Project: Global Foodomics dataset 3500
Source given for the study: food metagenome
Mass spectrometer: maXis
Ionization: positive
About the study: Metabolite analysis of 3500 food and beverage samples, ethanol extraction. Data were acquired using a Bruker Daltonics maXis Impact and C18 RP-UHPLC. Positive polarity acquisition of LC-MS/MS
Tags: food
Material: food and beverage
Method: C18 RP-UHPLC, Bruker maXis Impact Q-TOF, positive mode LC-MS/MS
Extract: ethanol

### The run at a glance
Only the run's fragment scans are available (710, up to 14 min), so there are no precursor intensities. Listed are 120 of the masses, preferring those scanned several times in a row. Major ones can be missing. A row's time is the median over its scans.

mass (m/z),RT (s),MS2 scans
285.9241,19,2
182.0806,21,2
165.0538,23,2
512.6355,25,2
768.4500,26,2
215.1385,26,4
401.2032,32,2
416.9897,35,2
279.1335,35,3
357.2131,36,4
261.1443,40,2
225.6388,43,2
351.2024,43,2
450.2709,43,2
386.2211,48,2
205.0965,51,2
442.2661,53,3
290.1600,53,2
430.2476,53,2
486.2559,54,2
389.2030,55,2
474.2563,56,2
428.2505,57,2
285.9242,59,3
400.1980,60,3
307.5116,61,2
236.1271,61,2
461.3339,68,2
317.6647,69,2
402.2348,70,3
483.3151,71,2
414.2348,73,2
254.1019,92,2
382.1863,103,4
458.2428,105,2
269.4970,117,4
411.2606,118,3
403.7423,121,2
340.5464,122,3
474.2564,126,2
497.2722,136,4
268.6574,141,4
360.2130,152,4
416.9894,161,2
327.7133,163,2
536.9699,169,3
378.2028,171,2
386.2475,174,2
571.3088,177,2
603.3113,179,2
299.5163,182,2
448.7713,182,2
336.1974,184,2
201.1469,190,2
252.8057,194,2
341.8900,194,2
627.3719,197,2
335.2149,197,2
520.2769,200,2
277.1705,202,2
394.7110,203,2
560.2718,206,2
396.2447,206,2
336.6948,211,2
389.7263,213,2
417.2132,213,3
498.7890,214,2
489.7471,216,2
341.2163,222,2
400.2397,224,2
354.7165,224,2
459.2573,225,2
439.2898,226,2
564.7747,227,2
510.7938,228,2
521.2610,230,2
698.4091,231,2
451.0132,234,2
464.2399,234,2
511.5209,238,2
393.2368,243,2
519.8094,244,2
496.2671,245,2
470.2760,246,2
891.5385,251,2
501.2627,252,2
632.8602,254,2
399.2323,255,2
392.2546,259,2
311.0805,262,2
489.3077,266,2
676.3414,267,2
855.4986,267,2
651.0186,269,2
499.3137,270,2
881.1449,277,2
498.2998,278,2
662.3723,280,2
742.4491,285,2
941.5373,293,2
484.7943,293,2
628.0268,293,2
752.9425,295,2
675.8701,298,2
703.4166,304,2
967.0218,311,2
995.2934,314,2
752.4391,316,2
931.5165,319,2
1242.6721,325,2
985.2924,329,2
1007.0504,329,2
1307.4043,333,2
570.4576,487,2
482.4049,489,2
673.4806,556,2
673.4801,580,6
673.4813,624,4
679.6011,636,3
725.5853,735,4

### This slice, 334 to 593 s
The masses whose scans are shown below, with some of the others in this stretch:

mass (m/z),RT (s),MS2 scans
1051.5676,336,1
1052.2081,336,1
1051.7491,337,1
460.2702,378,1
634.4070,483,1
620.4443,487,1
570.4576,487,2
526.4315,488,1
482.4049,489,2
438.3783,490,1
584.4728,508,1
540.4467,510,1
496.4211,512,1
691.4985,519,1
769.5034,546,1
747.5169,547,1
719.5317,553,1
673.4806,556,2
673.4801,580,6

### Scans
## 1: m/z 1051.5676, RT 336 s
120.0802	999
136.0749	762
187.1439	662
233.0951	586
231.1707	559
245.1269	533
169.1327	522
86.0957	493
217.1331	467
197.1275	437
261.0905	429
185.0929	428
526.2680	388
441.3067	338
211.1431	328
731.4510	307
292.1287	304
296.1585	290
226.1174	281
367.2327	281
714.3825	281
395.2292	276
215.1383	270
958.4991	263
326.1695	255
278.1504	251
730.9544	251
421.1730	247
Small ions: 169.1327 C9H17N2O+, 136.0749 C8H10NO+, 120.0802 C8H10N+, 86.0957 C5H12N+. Commonly read as 136.0749 (tyrosine immonium), 120.0802 (phenylalanine immonium), 86.0957 (leucine or isoleucine immonium), though other structures fit.

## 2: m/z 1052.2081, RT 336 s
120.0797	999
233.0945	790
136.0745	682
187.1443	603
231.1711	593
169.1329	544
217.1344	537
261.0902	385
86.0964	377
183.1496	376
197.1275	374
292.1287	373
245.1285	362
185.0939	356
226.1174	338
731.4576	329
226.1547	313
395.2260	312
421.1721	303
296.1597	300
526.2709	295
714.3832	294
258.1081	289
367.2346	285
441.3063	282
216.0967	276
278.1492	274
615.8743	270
Small ions: 169.1329 C9H17N2O+, 120.0797 C8H10N+, 86.0964 C5H12N+. Commonly read as 120.0797 (phenylalanine immonium), 86.0964 (leucine or isoleucine immonium), though other structures fit.

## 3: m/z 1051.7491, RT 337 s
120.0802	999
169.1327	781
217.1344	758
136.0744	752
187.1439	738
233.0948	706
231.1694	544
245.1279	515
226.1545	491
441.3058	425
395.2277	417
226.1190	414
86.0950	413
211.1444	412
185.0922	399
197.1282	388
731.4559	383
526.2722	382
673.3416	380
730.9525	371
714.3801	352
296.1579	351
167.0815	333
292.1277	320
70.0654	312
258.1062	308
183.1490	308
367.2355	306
Small ions: 169.1327 C9H17N2O+, 120.0802 C8H10N+. Commonly read as 120.0802 (phenylalanine immonium), though other structures fit.

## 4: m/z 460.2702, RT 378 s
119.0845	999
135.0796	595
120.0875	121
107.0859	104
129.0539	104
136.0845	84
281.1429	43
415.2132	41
Small ions: 135.0796 C9H11O+, 129.0539 C6H9O3+, 119.0845 C9H11+.

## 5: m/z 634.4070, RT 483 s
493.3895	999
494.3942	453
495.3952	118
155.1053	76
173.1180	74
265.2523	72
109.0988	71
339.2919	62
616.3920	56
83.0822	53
The ion is C32H61NO9P+. This scan alone may not settle the call.

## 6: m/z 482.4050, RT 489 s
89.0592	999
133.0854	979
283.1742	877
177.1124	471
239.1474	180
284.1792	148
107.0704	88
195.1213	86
C25H56NO7+; most likely C25H52O7 as [M+NH4]+. No structure assigned. Confidence 0.89. Likely class: Organooxygen compounds.
Ranked candidates for C25H52O7 [M+NH4]+: CCCCCCCCCCCCCOCCOCCOCCOCCOCCOCCO: 0.27 | CCCCCCCCCCCC(C)OCCOCCOCCOCCOCCOCCO (in silico): 0.08 | not listed: 0.65
Peak assignments: 283.1742 = C12H27O7+ | 239.1474 = C10H23O6+ | 195.1213 = C8H19O5+ | 107.0704 = C4H11O3+

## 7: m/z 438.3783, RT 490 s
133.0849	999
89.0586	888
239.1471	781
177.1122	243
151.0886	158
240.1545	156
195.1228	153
C23H52NO6+; most likely C23H48O6 as [M+NH4]+. No structure assigned. Confidence 0.89.
Ranked candidates for C23H48O6 [M+NH4]+: 2-[2-[2-[2-(2-tridecoxyethoxy)ethoxy]ethoxy]ethoxy]ethanol, CCCCCCCCCCCCCOCCOCCOCCOCCOCCO: 0.13 | CCCCCCCCCCCC(C)OCCOCCOCCOCCOCCO (in silico): 0.08 | CCCCCCCC(CCCCC)OCCOCCOCCOCCOCCO: 0.03 | not listed: 0.76
Peak assignments: 239.1471 = C10H23O6+

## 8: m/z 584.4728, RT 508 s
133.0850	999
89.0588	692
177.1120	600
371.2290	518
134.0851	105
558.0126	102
Tentatively CCCCCCCCCCCCCCOCCOCCOCCOCCOCCOCCOCCOCCO or a related isomer (C30H62O9, [M+NH4]+). Confidence 0.51. Likely class: Organooxygen compounds. This scan alone may not settle the call.
Peak assignments: 177.1120 = C8H17O4+ | 133.0850 = C6H13O3+ | 89.0588 = C4H9O2+

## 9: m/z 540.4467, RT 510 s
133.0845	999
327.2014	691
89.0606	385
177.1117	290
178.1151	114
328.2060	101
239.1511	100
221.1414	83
Ion formula probably C28H62NO8+. This scan alone may not settle the call.

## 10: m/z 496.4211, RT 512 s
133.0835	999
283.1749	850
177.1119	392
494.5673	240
Ion formula probably C26H58NO7+. This scan alone may not settle the call.

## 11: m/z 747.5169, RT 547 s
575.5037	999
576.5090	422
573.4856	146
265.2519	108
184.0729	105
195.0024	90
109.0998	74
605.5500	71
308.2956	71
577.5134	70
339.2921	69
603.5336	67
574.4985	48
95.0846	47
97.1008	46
Ion formula probably C40H76O10P+. This scan alone may not settle the call.

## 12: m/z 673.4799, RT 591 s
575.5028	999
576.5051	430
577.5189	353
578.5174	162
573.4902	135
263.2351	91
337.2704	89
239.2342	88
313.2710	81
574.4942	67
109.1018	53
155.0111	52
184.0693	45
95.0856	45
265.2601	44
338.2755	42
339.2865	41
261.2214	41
The ion is C37H70O8P+.

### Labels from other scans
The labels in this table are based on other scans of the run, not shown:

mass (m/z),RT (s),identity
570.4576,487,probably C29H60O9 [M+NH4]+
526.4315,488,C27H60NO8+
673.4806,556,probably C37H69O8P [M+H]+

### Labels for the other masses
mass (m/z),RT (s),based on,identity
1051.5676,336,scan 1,no label
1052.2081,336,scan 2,no label
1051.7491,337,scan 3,no label
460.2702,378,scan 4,no label
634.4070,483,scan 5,probably C32H61NO9P+
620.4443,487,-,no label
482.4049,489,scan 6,probably C25H52O7 [M+NH4]+
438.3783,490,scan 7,probably C23H48O6 [M+NH4]+
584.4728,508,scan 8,"tentatively CCCCCCCCCCCCCCOCCOCCOCCOCCOCCOCCOCCOCCO or an isomer, C30H62O9 [M+NH4]+, usually a lab contaminant"
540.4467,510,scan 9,tentatively C28H62NO8+
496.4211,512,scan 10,tentatively C26H58NO7+
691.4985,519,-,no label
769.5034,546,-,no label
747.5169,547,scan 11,tentatively C40H76O10P+
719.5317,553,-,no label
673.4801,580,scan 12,probably C37H70O8P+